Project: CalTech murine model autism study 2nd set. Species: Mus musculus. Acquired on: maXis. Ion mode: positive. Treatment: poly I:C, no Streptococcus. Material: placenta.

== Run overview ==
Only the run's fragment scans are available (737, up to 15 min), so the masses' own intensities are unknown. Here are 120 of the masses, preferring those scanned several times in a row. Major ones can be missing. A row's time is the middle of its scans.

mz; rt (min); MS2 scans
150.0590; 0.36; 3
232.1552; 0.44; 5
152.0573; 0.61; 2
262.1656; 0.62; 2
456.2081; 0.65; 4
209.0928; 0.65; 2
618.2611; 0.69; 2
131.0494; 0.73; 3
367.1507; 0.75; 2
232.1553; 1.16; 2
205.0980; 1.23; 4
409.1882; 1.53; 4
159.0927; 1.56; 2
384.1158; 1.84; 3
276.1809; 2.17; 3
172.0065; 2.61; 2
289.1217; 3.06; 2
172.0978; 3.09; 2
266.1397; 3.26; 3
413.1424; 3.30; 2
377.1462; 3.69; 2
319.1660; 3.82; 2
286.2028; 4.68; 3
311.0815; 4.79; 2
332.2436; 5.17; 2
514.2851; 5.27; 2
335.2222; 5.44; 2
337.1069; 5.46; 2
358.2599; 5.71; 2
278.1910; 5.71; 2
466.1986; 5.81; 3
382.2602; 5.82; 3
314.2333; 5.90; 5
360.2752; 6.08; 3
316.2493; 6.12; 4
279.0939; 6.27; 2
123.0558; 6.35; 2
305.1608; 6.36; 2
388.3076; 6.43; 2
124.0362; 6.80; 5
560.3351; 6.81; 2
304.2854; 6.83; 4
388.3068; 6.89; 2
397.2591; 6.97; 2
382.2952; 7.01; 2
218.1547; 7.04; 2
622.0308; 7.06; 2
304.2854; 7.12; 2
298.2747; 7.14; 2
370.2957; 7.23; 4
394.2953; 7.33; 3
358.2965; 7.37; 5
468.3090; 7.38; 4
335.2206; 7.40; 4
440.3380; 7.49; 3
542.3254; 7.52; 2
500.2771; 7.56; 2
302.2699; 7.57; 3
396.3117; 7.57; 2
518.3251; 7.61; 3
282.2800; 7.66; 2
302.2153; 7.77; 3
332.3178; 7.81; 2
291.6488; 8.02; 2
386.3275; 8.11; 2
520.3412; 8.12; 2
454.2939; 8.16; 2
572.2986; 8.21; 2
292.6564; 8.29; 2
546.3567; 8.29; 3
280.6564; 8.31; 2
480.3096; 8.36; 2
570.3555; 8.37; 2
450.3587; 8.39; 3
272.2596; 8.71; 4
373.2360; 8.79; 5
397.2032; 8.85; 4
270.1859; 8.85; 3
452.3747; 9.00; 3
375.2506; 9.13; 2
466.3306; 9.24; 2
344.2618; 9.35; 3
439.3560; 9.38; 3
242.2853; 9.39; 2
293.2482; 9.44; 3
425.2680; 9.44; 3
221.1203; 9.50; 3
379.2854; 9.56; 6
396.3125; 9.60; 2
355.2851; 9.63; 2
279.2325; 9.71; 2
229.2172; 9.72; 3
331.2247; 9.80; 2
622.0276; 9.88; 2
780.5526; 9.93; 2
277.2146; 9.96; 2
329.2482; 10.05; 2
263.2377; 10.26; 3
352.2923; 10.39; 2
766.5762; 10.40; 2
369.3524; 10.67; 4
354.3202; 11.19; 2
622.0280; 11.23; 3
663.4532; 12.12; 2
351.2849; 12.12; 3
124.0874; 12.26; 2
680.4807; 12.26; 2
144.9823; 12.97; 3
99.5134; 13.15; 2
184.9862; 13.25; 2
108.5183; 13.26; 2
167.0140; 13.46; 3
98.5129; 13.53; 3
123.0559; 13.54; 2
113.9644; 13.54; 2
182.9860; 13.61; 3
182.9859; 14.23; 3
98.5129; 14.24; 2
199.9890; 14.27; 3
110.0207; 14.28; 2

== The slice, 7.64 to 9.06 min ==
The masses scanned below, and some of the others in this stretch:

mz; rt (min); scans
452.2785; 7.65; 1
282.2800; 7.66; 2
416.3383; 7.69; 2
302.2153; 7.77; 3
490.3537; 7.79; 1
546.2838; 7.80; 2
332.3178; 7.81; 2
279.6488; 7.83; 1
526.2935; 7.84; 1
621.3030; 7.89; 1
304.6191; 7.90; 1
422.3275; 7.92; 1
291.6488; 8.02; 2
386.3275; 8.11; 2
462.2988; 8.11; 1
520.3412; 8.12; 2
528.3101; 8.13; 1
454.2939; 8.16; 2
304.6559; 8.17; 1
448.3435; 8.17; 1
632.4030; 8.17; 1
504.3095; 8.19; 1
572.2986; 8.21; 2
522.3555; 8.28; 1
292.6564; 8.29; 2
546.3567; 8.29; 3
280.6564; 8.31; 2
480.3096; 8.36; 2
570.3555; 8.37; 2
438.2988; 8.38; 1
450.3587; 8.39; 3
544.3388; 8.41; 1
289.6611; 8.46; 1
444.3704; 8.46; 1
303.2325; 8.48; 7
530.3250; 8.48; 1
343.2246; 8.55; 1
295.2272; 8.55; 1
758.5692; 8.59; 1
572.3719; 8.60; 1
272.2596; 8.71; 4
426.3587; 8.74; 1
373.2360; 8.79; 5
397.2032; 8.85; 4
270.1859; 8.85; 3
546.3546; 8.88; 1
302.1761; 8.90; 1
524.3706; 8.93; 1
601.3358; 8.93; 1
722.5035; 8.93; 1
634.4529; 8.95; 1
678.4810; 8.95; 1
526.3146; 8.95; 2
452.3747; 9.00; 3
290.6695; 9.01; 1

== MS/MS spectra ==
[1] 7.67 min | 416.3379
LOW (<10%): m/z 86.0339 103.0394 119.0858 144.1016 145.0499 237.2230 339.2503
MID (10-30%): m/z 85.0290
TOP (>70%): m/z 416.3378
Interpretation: CAR 16:0;O, C23H45NO5, [M+H]+; acylcarnitine by its class-specific fragments.
Peak formulas, by exact mass: 416.3378 = C23H46NO5+ precursor; 237.2230 = C16H29O+; 145.0499 = C6H9O4+; 144.1016 = C7H14NO2+; 119.0858 = C9H11+; 103.0394 = C4H7O3+; 85.0290 = C4H5O2+

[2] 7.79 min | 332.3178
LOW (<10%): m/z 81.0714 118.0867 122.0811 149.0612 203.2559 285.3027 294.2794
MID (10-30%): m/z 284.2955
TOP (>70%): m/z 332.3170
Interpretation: Ion formula probably C19H42NO3+. A better scan would help confirm this.
Peak formulas, by exact mass: 332.3170 = C19H42NO3+ precursor; 284.2955 = C18H38NO+ (CH4O2 lost); 122.0811 = C4H12NO3+; 118.0867 = C5H12NO2+

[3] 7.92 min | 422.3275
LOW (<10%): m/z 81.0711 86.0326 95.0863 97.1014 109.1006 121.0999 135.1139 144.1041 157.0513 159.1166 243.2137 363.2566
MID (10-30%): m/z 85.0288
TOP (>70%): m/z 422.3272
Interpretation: [M+H]+ of CAR 18:3, C25H43NO4 (rule-based lipid annotation).
Peak formulas, by exact mass: 422.3272 = C25H44NO4+ precursor; 97.1014 = C7H13+; 95.0863 = C7H11+; 85.0288 = C4H5O2+; 81.0711 = C6H9+

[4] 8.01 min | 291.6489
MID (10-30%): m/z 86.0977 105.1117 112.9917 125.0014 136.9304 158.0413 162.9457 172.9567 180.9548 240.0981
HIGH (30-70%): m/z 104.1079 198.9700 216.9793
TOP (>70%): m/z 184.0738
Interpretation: No formula scored well. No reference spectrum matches.

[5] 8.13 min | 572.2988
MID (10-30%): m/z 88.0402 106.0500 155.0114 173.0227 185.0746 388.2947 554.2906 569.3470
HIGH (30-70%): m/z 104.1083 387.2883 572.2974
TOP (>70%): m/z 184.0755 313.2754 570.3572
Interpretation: Neutral losses: H2O to 554.2906. Fragments with one fitting formula: 106.0500 C3H8NO3+, 88.0402 C3H6NO2+. No formula scored well. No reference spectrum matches.

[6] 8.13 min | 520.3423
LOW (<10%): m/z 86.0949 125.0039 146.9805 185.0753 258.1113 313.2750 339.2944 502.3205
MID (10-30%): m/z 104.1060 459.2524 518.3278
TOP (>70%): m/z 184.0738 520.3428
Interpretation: Ion C26H51NO7P+, likely [M+H]+ of C26H50NO7P; structure open. Likely class: Glycerophospholipids.
Peak formulas, by exact mass: 520.3428 = C26H51NO7P+ precursor; 313.2750 = C19H37O3+; 258.1113 = C8H21NO6P+; 184.0738 = C5H15NO4P+

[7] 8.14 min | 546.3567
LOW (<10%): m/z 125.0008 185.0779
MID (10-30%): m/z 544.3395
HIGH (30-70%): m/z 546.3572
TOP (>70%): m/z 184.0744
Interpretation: Lipid: LPC 20:3 (C28H52NO7P, [M+H]+).
Peak formulas, by exact mass: 546.3572 = C28H53NO7P+ precursor; 184.0744 = C5H15NO4P+; 125.0008 = C2H6O4P+

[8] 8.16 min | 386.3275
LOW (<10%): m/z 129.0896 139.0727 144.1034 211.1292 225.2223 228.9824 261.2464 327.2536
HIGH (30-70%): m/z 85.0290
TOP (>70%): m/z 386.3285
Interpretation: CAR 15:0, C22H43NO4, [M+H]+; acylcarnitine by its class-specific fragments. The spectrum gives chain length, not branching or attachment site.
Peak formulas, by exact mass: 386.3285 = C22H44NO4+ precursor; 327.2536 = C19H35O4+ (C3H9N lost); 225.2223 = C15H29O+; 144.1034 = C7H14NO2+; 85.0290 = C4H5O2+

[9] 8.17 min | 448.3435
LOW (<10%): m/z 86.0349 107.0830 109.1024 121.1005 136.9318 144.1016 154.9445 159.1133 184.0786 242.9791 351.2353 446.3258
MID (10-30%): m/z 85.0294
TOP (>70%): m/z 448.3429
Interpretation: Ion formula probably C27H46NO4+.

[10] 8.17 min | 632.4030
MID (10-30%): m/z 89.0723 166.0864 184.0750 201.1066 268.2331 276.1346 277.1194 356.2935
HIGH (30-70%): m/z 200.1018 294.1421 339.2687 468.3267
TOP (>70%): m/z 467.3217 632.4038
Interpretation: Ion formula probably C33H54N5O7+.
Peak formulas, by exact mass: 632.4038 = C33H54N5O7+ precursor; 356.2935 = C19H38N3O3+; 294.1421 = C9H20N5O6+; 277.1194 = C14H17N2O4+; 276.1346 = C14H18N3O3+; 184.0750 = C10H8N4+•; 166.0864 = C9H12NO2+; 89.0723 = C3H9N2O+
Possible structures for C33H53N5O7 [M+H]+ (probability): CCCCCCCCCCCCCC(=O)NCC(=O)NC(C)C(=O)NC(CCC(N)=O)C(=O)NC(Cc1ccccc1)C(=O)O (32%); none of these (68%)

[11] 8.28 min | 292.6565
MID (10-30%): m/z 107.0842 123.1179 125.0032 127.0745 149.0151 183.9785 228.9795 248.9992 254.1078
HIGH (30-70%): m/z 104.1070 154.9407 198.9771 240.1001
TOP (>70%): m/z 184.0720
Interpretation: No formula scored well. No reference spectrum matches.

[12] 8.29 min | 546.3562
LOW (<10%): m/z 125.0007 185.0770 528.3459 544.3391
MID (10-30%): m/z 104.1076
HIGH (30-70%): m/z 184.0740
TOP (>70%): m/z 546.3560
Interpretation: Ion C28H53NO7P+, likely [M+H]+ of C28H52NO7P; structure open. Likely class: Glycerophospholipids.
Peak formulas, by exact mass: 546.3560 = C28H53NO7P+ precursor; 528.3459 = C28H51NO6P+ (H2O lost); 184.0740 = C5H15NO4P+; 125.0007 = C2H6O4P+; 104.1076 = C5H14NO+

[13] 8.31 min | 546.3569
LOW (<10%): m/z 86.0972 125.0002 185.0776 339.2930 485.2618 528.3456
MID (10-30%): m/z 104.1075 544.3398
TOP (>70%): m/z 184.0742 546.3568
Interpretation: Ion C28H53NO7P+, likely [M+H]+ of C28H52NO7P; structure open. Likely class: Glycerophospholipids.
Peak formulas, by exact mass: 546.3568 = C28H53NO7P+ precursor; 528.3456 = C28H51NO6P+ (H2O lost); 184.0742 = C5H15NO4P+; 125.0002 = C2H6O4P+; 104.1075 = C5H14NO+; 86.0972 = C5H12N+

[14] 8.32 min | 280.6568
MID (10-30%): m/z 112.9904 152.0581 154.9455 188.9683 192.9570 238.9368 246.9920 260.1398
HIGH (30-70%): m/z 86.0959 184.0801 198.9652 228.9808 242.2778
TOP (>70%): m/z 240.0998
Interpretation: Reads as inorganic or metal-containing ion. A better scan would help confirm this.

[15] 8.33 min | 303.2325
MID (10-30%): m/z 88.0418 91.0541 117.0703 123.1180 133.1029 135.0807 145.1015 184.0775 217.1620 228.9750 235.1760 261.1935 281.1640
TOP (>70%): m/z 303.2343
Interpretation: Ion formula C20H31O2+; adduct and structure open.

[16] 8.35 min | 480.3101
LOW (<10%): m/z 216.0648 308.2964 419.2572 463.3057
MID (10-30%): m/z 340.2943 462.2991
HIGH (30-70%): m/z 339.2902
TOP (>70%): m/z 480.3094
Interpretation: Level 3: LPE 18:1 | C23H46NO7P | [M+H]+.
Peak formulas, by exact mass: 480.3094 = C23H47NO7P+ precursor; 462.2991 = C23H45NO6P+ (H2O lost); 419.2572 = C21H40O6P+ (C2H7NO lost); 339.2902 = C21H39O3+; 308.2964 = C20H38NO+; 216.0648 = C5H15NO6P+

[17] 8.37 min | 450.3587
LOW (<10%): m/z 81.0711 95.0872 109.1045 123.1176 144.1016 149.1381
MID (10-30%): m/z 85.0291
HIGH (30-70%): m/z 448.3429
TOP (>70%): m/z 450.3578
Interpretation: Ion formula probably C27H48NO4+. A better scan would help confirm this.

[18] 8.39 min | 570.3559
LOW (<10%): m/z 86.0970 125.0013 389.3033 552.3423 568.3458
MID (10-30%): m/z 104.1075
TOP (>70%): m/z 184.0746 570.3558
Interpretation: [M+H]+ of LPC 22:5, C30H52NO7P (rule-based lipid annotation).
Peak formulas, by exact mass: 570.3558 = C30H53NO7P+ precursor; 184.0746 = C5H15NO4P+; 125.0013 = C2H6O4P+; 104.1075 = C5H14NO+; 86.0970 = C5H12N+

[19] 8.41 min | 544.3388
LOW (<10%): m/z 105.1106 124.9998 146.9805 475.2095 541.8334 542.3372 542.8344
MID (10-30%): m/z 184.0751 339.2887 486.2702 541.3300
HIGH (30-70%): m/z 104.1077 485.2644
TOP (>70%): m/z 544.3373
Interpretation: Ion C26H52NNaO7P+, likely [M+Na]+ of C26H52NO7P; structure open. Likely class: Glycerophospholipids.
Peak formulas, by exact mass: 544.3373 = C26H52NNaO7P+ precursor; 485.2644 = C23H43NaO7P+ (C3H9N lost); 339.2887 = C19H40NaO3+; 104.1077 = C5H14NO+

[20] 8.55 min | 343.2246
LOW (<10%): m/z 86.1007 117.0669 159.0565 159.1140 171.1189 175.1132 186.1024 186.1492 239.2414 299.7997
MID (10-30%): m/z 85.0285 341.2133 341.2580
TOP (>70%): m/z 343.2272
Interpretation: Fragments with one fitting formula: 159.1140 C7H15N2O2+, 117.0669 C4H9N2O2+, 85.0285 C4H5O2+. No formula scored well. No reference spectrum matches.

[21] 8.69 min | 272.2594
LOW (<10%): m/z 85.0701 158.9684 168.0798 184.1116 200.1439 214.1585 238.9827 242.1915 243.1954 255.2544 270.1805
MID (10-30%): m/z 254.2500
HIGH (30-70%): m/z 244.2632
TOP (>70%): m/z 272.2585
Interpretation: Ion formula probably C16H34NO2+.

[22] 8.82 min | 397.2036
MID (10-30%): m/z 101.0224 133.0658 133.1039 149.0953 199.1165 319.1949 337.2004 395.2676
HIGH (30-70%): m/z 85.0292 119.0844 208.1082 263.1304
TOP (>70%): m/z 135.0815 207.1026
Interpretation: Fragments with one fitting formula: 135.0815 C9H11O+, 85.0292 C4H5O2+. No formula scored well. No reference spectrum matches.

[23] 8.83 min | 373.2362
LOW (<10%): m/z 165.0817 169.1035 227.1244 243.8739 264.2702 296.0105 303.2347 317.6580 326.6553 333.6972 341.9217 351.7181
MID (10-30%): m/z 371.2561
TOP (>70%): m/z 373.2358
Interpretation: No formula scored well. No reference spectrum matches.

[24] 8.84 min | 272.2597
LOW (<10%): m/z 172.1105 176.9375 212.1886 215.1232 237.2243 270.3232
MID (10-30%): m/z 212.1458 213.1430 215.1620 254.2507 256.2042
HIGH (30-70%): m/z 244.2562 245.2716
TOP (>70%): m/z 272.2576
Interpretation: Neutral losses: H2O to 254.2507, H2O + NH3 to 237.2243. No formula scored well. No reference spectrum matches.

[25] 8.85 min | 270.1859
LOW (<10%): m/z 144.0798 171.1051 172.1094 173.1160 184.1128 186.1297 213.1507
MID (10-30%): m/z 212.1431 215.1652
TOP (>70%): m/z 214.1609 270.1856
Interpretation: Ion C18H24NO+, likely [M+H]+ of C18H23NO; structure open. A better scan would help confirm this.
Peak formulas, by exact mass: 270.1856 = C18H24NO+ precursor; 214.1609 = C15H20N+ (C3H4O lost); 184.1128 = C13H14N+ (C5H10O lost)

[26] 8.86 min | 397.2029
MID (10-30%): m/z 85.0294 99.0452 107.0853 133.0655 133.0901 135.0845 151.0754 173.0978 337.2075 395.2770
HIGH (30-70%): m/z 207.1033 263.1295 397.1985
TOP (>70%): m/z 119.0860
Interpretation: Fragments with one fitting formula: 119.0860 C9H11+, 85.0294 C4H5O2+. No formula scored well. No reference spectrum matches.

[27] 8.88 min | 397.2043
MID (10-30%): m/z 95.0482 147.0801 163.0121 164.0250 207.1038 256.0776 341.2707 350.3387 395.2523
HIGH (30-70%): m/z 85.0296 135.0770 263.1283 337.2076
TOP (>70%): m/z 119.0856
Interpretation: Ion formula probably C22H26FN4O2+.
Peak formulas, by exact mass: 256.0776 = C15H11FNO2+; 119.0856 = C9H11+; 95.0482 = C4H5N3+•; 85.0296 = C4H5O2+

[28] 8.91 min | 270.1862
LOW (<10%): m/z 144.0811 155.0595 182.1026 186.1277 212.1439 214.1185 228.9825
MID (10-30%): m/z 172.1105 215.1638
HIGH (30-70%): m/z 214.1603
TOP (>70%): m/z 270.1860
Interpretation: Ion C18H24NO+, likely [M+H]+ of C18H23NO; structure open. A better scan would help confirm this.
Peak formulas, by exact mass: 270.1860 = C18H24NO+ precursor; 214.1603 = C15H20N+ (C3H4O lost); 212.1439 = C15H18N+ (C3H6O lost); 186.1277 = C13H16N+ (C5H8O lost); 144.0811 = C10H10N+

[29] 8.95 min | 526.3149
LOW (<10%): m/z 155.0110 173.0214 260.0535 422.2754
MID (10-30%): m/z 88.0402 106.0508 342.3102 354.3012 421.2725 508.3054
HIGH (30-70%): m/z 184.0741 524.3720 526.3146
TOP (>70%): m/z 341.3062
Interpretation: [M+H]+ of LPS 18:0, C24H48NO9P.
Peak formulas, by exact mass: 526.3146 = C24H49NO9P+ precursor; 508.3054 = C24H47NO8P+ (H2O lost); 421.2725 = C21H42O6P+; 354.3012 = C21H40NO3+; 341.3062 = C21H41O3+; 260.0535 = C6H15NO8P+; 184.0741 = C5H15NO4P+; 173.0214 = C3H10O6P+; 155.0110 = C3H8O5P+; 106.0508 = C3H8NO3+; 88.0402 = C3H6NO2+

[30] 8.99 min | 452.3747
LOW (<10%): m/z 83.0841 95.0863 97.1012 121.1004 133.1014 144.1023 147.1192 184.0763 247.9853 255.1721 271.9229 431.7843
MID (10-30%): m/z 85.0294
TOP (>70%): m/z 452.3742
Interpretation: Ion formula C27H50NO4+; adduct and structure open.
Peak formulas, by exact mass: 452.3742 = C27H50NO4+ precursor; 144.1023 = C7H14NO2+; 133.1014 = C10H13+; 97.1012 = C7H13+; 95.0863 = C7H11+; 85.0294 = C4H5O2+

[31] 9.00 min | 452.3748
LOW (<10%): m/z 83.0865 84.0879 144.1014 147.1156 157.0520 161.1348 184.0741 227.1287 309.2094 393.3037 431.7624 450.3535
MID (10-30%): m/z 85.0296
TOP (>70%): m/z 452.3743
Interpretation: Fragments are those of a acylcarnitine. Mass fits CAR 20:2, C27H49NO4, as [M+H]+.
Peak formulas, by exact mass: 452.3743 = C27H50NO4+ precursor; 227.1287 = C12H19O4+; 85.0296 = C4H5O2+; 83.0865 = C6H11+

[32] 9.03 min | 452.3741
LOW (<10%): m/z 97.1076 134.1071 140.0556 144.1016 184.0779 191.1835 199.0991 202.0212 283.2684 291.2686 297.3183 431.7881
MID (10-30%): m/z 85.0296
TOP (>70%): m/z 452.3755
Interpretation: Ion formula C27H50NO4+; adduct and structure open. Likely class: Fatty Acyls.
Peak formulas, by exact mass: 452.3755 = C27H50NO4+ precursor; 291.2686 = C20H35O+; 144.1016 = C7H14NO2+; 85.0296 = C4H5O2+

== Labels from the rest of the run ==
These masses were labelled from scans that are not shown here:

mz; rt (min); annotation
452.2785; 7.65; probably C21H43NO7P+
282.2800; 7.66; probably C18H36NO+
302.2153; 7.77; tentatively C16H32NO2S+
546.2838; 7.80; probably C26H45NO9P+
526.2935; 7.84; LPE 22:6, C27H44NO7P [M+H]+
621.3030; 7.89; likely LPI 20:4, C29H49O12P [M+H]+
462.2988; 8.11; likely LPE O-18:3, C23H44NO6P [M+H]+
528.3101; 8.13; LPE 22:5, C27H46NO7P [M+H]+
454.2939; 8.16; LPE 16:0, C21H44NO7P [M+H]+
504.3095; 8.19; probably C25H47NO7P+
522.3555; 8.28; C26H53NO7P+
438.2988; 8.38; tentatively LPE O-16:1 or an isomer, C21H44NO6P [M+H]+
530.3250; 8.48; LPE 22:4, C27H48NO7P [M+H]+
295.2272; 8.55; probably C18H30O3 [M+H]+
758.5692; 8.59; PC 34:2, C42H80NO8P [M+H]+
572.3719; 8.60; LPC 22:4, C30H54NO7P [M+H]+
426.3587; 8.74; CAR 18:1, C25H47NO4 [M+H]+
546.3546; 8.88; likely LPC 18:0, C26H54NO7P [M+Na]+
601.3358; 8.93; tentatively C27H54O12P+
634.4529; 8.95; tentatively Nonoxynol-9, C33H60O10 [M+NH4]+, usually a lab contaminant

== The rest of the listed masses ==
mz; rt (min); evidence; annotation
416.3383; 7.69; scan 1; CAR 16:0;O, C23H45NO5 [M+H]+
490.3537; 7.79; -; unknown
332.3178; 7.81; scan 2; tentatively C19H42NO3+
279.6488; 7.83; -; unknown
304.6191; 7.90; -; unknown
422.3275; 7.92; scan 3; CAR 18:3, C25H43NO4 [M+H]+
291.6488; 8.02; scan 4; unknown
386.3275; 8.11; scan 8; CAR 15:0, C22H43NO4 [M+H]+
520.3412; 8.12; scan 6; probably C26H50NO7P [M+H]+
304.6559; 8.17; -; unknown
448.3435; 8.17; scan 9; tentatively C27H46NO4+
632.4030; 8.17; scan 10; tentatively C33H54N5O7+
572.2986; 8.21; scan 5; unknown
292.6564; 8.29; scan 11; unknown
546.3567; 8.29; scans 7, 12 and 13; LPC 20:3, C28H52NO7P [M+H]+
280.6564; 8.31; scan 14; probably an inorganic or metal-containing ion
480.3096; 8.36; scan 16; LPE 18:1, C23H46NO7P [M+H]+
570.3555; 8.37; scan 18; LPC 22:5, C30H52NO7P [M+H]+
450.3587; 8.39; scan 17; tentatively C27H48NO4+
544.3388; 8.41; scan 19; probably C26H52NO7P [M+Na]+
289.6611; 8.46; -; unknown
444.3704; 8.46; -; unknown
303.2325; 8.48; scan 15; probably C20H31O2+
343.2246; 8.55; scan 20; unknown
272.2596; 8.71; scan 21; tentatively C16H34NO2+
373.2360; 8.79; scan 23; unknown
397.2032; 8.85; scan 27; tentatively C22H26FN4O2+
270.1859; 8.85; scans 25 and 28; probably C18H23NO [M+H]+
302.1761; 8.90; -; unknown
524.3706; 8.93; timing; probably [M+H]+ of the molecule that gives 546.3546 (likely LPC 18:0)
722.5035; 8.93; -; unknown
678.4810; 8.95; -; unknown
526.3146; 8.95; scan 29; LPS 18:0, C24H48NO9P [M+H]+
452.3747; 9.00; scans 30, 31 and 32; CAR 20:2, C27H49NO4 [M+H]+
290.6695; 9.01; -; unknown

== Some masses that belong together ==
- At 8.88 min, 2 masses probably come from one molecule, likely LPC 18:0 (C26H54NO7P): 546.3546 [M+Na]+ and 524.3706 [M+H]+.